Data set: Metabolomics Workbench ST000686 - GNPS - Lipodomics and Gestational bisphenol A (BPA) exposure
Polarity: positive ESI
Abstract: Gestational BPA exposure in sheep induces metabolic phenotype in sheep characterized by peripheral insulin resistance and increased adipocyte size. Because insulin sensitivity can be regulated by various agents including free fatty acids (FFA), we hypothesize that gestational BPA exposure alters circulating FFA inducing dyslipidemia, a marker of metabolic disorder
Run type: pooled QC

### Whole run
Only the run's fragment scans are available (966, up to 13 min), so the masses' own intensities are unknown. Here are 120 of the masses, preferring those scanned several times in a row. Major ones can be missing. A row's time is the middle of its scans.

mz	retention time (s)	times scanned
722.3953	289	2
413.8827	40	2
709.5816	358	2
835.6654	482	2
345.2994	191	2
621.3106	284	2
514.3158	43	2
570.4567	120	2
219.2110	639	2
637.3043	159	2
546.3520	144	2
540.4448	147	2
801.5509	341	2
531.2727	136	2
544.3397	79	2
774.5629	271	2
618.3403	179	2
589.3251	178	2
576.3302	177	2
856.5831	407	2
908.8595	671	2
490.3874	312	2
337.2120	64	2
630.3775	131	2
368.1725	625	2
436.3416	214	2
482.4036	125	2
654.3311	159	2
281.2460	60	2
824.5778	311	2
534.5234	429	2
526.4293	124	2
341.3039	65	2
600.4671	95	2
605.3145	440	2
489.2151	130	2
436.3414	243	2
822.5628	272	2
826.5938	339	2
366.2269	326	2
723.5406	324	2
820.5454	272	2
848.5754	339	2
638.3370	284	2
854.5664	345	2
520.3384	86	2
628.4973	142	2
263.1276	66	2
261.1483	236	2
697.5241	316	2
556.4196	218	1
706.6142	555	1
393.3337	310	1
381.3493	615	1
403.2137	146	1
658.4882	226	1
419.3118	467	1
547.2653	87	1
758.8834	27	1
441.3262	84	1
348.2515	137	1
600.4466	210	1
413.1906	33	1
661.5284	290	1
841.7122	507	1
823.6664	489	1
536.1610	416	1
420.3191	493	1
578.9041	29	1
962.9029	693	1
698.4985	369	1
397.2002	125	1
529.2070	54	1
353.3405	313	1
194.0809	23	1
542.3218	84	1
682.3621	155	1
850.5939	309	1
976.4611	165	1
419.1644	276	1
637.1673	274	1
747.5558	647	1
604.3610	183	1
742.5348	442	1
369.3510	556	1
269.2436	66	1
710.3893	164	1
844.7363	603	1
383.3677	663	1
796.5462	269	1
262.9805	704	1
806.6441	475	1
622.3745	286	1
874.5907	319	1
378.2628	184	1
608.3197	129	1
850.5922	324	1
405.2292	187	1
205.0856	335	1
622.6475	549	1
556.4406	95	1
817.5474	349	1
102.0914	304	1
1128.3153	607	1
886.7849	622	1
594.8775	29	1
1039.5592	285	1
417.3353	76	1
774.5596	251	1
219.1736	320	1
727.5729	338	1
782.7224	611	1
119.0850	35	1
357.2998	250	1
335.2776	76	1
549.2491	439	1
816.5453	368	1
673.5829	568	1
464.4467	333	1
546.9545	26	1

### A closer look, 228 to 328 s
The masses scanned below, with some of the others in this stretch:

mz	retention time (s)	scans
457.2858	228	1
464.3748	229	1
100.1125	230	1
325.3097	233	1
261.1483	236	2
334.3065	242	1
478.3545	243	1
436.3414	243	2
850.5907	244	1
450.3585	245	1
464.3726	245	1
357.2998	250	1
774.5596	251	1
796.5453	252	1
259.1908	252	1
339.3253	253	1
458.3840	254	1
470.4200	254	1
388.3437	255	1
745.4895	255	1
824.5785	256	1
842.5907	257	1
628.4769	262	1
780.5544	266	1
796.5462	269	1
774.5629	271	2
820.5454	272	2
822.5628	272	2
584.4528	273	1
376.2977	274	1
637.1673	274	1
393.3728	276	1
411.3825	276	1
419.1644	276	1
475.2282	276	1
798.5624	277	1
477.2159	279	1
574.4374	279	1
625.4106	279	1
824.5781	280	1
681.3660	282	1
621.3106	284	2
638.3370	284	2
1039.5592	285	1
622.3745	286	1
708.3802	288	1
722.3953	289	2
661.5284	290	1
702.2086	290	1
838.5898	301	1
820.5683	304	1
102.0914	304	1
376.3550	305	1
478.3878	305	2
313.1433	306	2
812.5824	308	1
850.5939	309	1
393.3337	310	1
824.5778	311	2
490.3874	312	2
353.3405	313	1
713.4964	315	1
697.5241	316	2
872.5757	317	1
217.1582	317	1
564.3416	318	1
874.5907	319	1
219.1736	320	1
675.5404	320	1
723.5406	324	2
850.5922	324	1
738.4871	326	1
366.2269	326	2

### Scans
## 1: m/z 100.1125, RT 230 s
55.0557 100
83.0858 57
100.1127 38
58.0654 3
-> Composition C6H14N+; not identified further. (p = 0.92).
Peak assignments:
  55.0557 C4H7+ (loss of C2H7N)
  83.0858 C6H11+ (loss of NH3)
  100.1127 C6H14N+ precursor

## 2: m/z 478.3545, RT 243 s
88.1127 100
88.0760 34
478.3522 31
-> Fragments with one fitting formula: 88.1127 C5H14N+, 88.0760 C4H10NO+. Tentative formulas, best first: C28H48NO5+, score 0.30.

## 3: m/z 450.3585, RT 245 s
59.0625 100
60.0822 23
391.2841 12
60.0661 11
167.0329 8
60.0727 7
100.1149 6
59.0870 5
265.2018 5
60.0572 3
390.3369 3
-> Mass differences fit C3H9N to 391.2841. Fragments with one fitting formula: 60.0822 C3H10N+, 59.0870 C4H11+.

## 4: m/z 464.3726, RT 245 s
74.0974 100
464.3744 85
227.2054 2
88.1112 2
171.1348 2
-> Best ion formula, uncertain: C28H50NO4+. A better scan would help confirm this. (p = 0.75).
Peak assignments:
  74.0974 C4H12N+
  464.3744 C28H50NO4+ precursor

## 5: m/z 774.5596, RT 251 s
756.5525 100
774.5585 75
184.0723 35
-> Likely the lipid PC 34:2;O (C42H80NO9P, [M+H]+). (p = 0.75).
Peak assignments:
  184.0723 C5H15NO4P+
  756.5525 C42H79NO8P+ (loss of H2O)
  774.5585 C42H81NO9P+ precursor

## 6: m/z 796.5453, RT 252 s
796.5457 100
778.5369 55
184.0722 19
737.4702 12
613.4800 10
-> Elutes with scan 5, and the two masses fit one molecule, C42H80NO9P, as [M+H]+ there and [M+Na]+ here. Tentatively the lipid PC 34:2;O (C42H80NO9P, [M+Na]+). This ion alone may not settle the call. (p = 0.70).
Peak assignments:
  737.4702 C39H71NaO9P+ (loss of C3H9N)
  778.5369 C42H78NNaO8P+ (loss of H2O)
  796.5457 C42H80NNaO9P+ precursor

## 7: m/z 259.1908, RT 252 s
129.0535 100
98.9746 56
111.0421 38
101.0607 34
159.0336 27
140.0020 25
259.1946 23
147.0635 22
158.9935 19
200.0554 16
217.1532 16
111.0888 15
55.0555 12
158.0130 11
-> Ion C14H27O4+, likely [M+H]+ of C14H26O4; structure open. (p = 0.97).
Structure candidates for C14H26O4 [M+H]+, most likely first:
  Mono(2-ethylhexyl) adipate, CCCCC(CC)COC(=O)CCCCC(=O)O: 0.08
  6-octoxy-6-oxohexanoic acid, CCCCCCCCOC(=O)CCCCC(=O)O: 0.07
  other: 0.85
Peak assignments:
  55.0555 C4H7+
  101.0607 C5H9O2+
  111.0421 C6H7O2+
  129.0535 C6H9O3+
  147.0635 C6H11O4+

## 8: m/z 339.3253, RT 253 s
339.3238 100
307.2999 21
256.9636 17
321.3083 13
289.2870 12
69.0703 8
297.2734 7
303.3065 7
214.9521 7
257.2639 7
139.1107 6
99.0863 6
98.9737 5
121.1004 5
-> Tentatively the lipid FA 21:1 methyl ester (C22H42O2, [M+H]+).

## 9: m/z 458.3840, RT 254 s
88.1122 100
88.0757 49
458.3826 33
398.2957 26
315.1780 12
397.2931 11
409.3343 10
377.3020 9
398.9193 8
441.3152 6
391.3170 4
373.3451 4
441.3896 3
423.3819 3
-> Tentative formulas, best first: C26H52NO5+, score 0.71. Assuming C26H52NO5+: peaks explained: 409.3343 C25H45O4+, 391.3170 C25H43O3+, 377.3020 C24H41O3+.

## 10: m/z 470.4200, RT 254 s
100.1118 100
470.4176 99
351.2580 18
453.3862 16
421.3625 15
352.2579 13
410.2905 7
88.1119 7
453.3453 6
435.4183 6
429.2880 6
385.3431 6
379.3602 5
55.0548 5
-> Composition C28H56NO4+; not identified further. A better scan would help confirm this. (p = 0.94).
Structure candidates for C28H55NO4 [M+H]+, most likely first:
  CCCCCCCCCCCCCCCCCCOC(=O)C(CC(C)C)N(C)C(=O)OCC: 0.05
  CCCCCCCCCCCCCCCCCOC(=O)C(CC(C)C)N(C)C(=O)OCCC: 0.05
  CCCCCCCCCCCCCCCOC(=O)C(CC(C)C)N(C)C(=O)OCC(C)(C)C: 0.04
  CCCCCCCCCCCCCCCCOC(=O)C(CC(C)C)N(C)C(=O)OCC(C)C: 0.04
  CCCCCCCCCCCCCCCCOC(=O)C(CC(C)C)N(C)C(=O)OCCCC: 0.03
  other: 0.79
Peak assignments:
  55.0548 C4H7+
  88.1119 C5H14N+
  100.1118 C6H14N+
  385.3431 C27H45O+
  421.3625 C27H49O3+
  470.4176 C28H56NO4+ precursor

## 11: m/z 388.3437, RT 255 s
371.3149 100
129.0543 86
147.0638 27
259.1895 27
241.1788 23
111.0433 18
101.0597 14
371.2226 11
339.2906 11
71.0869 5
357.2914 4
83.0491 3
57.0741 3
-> Likely Di(2-ethylhexyl) adipate, CCCCC(CC)COC(=O)CCCCC(=O)OCC(CC)CCCC (C22H42O4, [M+NH4]+). (p = 0.85).
Structure candidates for C22H42O4 [M+NH4]+, most likely first:
  Di(2-ethylhexyl) adipate, CCCCC(CC)COC(=O)CCCCC(=O)OCC(CC)CCCC: 0.85
  Dioctyl adipate, CCCCCCCCOC(=O)CCCCC(=O)OCCCCCCCC: 0.07
  other: 0.08
Peak assignments:
  71.0869 C5H11+
  101.0597 C5H9O2+
  111.0433 C6H7O2+
  129.0543 C6H9O3+
  147.0638 C6H11O4+
  259.1895 C14H27O4+ (piece *OC(=O)CCCCC(=O)OCC(CC)CCCC)
  339.2906 C21H39O3+
  371.3149 C22H43O4+ (loss of NH3)

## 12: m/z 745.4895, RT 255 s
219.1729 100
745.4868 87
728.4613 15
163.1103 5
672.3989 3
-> [M+NH4]+ of C44H61N3O6; best candidate, uncertain: CC(C)(C)c1cc(Cn2c(=O)n(Cc3cc(C(C)(C)C)c(O)c(C(C)(C)C)c3)c(=O)n(Cc3cc(C(C)(C)C)c(O)c(C(C)(C)C)c3)c2=O)ccc1O. (p = 0.67).
Structure candidates for C44H61N3O6 [M+NH4]+, most likely first:
  CC(C)(C)c1cc(Cn2c(=O)n(Cc3cc(C(C)(C)C)c(O)c(C(C)(C)C)c3)c(=O)n(Cc3cc(C(C)(C)C)c(O)c(C(C)(C)C)c3)c2=O)ccc1O: 0.67
  other: 0.33
Peak assignments:
  163.1103 C11H15O+
  219.1729 C15H23O+
  728.4613 C44H62N3O6+ (loss of NH3)
  745.4868 C44H65N4O6+ precursor

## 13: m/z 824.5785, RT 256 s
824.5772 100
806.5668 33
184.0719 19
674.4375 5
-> Likely the lipid PC 38:5;O (C46H82NO9P, [M+H]+). A better scan would help confirm this. (p = 0.80).
Peak assignments:
  184.0719 C5H15NO4P+
  674.4375 C35H65NO9P+
  806.5668 C46H81NO8P+ (loss of H2O)
  824.5772 C46H83NO9P+ precursor

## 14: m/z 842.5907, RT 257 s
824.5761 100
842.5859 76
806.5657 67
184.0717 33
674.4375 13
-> Mass differences fit H2O to 824.5761, 2 H2O to 806.5657.

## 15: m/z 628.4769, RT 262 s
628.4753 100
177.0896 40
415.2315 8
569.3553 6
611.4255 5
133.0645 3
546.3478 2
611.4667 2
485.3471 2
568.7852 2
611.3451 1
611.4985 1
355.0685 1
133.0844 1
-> Tentative formulas, best first: C35H66NO8+, score 0.21.

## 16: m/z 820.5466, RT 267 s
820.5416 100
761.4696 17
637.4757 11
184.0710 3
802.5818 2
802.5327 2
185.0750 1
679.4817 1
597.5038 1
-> Ion C44H80NNaO9P+, likely [M+Na]+ of C44H80NO9P; structure open. A better scan would help confirm this. (p = 0.86).
Peak assignments:
  761.4696 C41H71NaO9P+ (loss of C3H9N)
  802.5327 C44H78NNaO8P+ (loss of H2O)
  820.5416 C44H80NNaO9P+ precursor

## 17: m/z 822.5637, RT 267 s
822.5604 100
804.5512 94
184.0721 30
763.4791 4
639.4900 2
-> Likely the lipid PC 38:6;O (C46H80NO9P, [M+H]+). (p = 0.83).
Peak assignments:
  184.0721 C5H15NO4P+
  804.5512 C46H79NO8P+ (loss of H2O)
  822.5604 C46H81NO9P+ precursor

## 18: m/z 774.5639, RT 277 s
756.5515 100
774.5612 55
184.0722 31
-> Likely the lipid PC 34:2;O (C42H80NO9P, [M+H]+). (p = 0.75).
Peak assignments:
  184.0722 C5H15NO4P+
  756.5515 C42H79NO8P+ (loss of H2O)
  774.5612 C42H81NO9P+ precursor

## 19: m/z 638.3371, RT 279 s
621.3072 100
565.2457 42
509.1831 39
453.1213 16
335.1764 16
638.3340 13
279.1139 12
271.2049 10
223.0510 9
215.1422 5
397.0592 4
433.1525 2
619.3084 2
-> Best ion formula, uncertain: C33H54NO7P2+. (p = 0.59).
Structure candidates for C33H50O7P2 [M+NH4]+, most likely first:
  CC(C)(C)c1ccc(OP2OCC3(CO2)COP(=O)(Oc2ccc(C(C)(C)C)cc2C(C)(C)C)OC3)c(C(C)(C)C)c1: 0.39
  other: 0.61
Peak assignments:
  215.1422 C15H19O+
  271.2049 C19H27O+
  453.1213 C21H27O7P2+
  509.1831 C25H35O7P2+
  565.2457 C29H43O7P2+ (loss of C4H11N)
  621.3072 C33H51O7P2+ (loss of NH3)
  638.3340 C33H54NO7P2+ precursor

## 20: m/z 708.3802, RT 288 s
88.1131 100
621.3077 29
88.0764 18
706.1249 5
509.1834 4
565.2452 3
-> Fragments with one fitting formula: 88.1131 C5H14N+, 88.0764 C4H10NO+. Tentative formulas, best first: C33H58NO15+, score 0.19.

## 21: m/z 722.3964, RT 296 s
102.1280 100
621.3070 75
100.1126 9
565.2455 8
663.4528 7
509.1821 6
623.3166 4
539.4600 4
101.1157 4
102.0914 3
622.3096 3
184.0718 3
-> Fragments with one fitting formula: 102.1280 C6H16N+, 100.1126 C6H14N+. Tentative formulas, best first: C34H60NO15+, score 0.21.

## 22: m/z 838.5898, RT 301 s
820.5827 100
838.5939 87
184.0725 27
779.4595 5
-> Best ion formula, uncertain: C47H85NO9P+. This ion alone may not settle the call. (p = 0.51).
Peak assignments:
  184.0725 C5H15NO4P+
  820.5827 C47H83NO8P+ (loss of H2O)
  838.5939 C47H85NO9P+ precursor

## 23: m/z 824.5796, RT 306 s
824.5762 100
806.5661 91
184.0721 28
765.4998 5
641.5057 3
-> Likely the lipid PC 38:5;O (C46H82NO9P, [M+H]+). This ion alone may not settle the call. (p = 0.79).
Peak assignments:
  184.0721 C5H15NO4P+
  765.4998 C43H74O9P+ (loss of C3H9N)
  806.5661 C46H81NO8P+ (loss of H2O)
  824.5762 C46H83NO9P+ precursor

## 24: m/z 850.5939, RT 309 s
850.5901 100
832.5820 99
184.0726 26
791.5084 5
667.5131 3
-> Likely the lipid PC 40:6;O (C48H84NO9P, [M+H]+). (p = 0.86).
Peak assignments:
  184.0726 C5H15NO4P+
  832.5820 C48H83NO8P+ (loss of H2O)
  850.5901 C48H85NO9P+ precursor

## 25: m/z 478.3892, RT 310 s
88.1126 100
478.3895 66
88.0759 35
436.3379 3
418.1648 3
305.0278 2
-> Best ion formula, uncertain: C29H52NO4+. A better scan would help confirm this. (p = 0.85).
Peak assignments:
  88.0759 C4H10NO+
  88.1126 C5H14N+
  478.3895 C29H52NO4+ precursor

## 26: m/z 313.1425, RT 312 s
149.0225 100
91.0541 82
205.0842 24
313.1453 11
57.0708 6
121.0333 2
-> [M+H]+ of C19H20O4; probably Benzyl butyl phthalate, CCCCOC(=O)c1ccccc1C(=O)OCc1ccccc1 or a near isomer. (p = 0.81).
Structure candidates for C19H20O4 [M+H]+, most likely first:
  Benzyl butyl phthalate, CCCCOC(=O)c1ccccc1C(=O)OCc1ccccc1: 0.45
  other: 0.55
Peak assignments:
  57.0708 C4H9+
  91.0541 C7H7+
  149.0225 C8H5O3+
  205.0842 C12H13O3+
  313.1453 C19H21O4+ precursor

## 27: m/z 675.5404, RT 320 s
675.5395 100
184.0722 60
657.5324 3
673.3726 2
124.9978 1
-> Level 3: SM 32:1;O2 | C37H75N2O6P | [M+H]+.
Peak assignments:
  184.0722 C5H15NO4P+
  657.5324 C37H74N2O5P+ (loss of H2O)
  675.5395 C37H76N2O6P+ precursor

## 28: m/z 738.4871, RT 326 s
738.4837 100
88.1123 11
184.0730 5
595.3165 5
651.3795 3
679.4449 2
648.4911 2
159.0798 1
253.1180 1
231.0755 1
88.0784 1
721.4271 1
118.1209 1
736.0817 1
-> Fragments with one fitting formula: 118.1209 C6H16NO+, 88.1123 C5H14N+.

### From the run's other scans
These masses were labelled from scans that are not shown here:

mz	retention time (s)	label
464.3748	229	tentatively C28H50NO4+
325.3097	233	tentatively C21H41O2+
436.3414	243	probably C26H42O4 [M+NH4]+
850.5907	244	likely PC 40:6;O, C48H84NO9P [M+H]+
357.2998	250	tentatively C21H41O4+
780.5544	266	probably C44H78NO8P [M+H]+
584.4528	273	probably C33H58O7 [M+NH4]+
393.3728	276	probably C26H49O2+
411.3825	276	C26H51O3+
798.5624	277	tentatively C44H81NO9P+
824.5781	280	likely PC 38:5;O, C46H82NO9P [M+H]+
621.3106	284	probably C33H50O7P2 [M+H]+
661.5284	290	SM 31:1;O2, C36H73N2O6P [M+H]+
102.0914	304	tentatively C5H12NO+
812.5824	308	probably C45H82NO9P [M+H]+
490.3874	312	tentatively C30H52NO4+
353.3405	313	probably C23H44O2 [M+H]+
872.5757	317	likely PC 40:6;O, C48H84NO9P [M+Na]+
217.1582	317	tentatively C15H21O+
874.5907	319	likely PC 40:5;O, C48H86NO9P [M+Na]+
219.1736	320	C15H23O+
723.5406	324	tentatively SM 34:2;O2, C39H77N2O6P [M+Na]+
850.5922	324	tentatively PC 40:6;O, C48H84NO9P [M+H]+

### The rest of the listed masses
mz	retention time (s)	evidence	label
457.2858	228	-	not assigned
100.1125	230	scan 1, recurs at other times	C6H14N+ (perhaps background, or a peak's tail)
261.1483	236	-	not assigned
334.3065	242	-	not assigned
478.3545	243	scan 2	not assigned
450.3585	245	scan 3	not assigned
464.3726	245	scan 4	tentatively C28H50NO4+
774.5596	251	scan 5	likely PC 34:2;O, C42H80NO9P [M+H]+
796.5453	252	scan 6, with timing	probably [M+Na]+ of the molecule that gives 774.5596 (likely PC 34:2;O)
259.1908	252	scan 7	probably C14H26O4 [M+H]+
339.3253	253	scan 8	tentatively FA 21:1 methyl ester, C22H42O2 [M+H]+
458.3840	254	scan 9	not assigned
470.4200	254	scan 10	probably C28H56NO4+
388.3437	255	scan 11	likely Di(2-ethylhexyl) adipate, C22H42O4 [M+NH4]+, usually a lab contaminant
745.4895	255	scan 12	tentatively CC(C)(C)c1cc(Cn2c(=O)n(Cc3cc(C(C)(C)C)c(O)c(C(C)(C)C)c3)c(=O)n(Cc3cc(C(C)(C)C)c(O)c(C(C)(C)C)c3)c2=O)ccc1O, C44H61N3O6 [M+NH4]+, usually a lab contaminant
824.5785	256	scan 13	likely PC 38:5;O, C46H82NO9P [M+H]+
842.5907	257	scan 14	not assigned
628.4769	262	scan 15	not assigned
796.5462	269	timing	probably [M+Na]+ of the molecule that gives 774.5629 (likely PC 34:2;O)
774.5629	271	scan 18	likely PC 34:2;O, C42H80NO9P [M+H]+
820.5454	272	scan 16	probably C44H80NO9P [M+Na]+
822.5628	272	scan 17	likely PC 38:6;O, C46H80NO9P [M+H]+
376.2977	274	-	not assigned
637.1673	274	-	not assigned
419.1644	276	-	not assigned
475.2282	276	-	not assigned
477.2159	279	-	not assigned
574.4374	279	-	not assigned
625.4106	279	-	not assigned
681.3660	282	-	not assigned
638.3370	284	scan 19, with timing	probably [M+NH4]+ of the molecule that gives 621.3106 (C33H50O7P2)
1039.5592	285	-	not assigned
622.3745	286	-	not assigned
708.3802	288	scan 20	not assigned
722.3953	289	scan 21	not assigned
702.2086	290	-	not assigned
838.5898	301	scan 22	tentatively C47H85NO9P+
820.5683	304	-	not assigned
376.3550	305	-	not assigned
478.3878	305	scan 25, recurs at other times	tentatively C29H52NO4+ (perhaps background, or a peak's tail)
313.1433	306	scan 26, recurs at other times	likely Benzyl butyl phthalate or an isomer, C19H20O4 [M+H]+, usually a lab contaminant (perhaps background, or a peak's tail)
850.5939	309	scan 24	likely PC 40:6;O, C48H84NO9P [M+H]+
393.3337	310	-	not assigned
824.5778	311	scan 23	likely PC 38:5;O, C46H82NO9P [M+H]+
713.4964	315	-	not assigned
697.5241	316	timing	probably [M+Na]+ of the molecule that gives 675.5404 (SM 32:1;O2)
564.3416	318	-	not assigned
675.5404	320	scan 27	SM 32:1;O2, C37H75N2O6P [M+H]+
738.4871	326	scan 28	not assigned
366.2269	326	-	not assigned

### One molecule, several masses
- At 251 s, 2 masses probably come from one molecule, likely PC 34:2;O (C42H80NO9P): 774.5596 [M+H]+ and 796.5453 [M+Na]+.
- At 271 s, 2 masses probably come from one molecule, likely PC 34:2;O (C42H80NO9P): 774.5629 [M+H]+ and 796.5462 [M+Na]+.
- At 284 s, 2 masses probably come from one molecule, C33H50O7P2: 621.3106 [M+H]+ and 638.3370 [M+NH4]+.
- At 320 s, 2 masses probably come from one molecule, SM 32:1;O2 (C37H75N2O6P): 675.5404 [M+H]+ and 697.5241 [M+Na]+.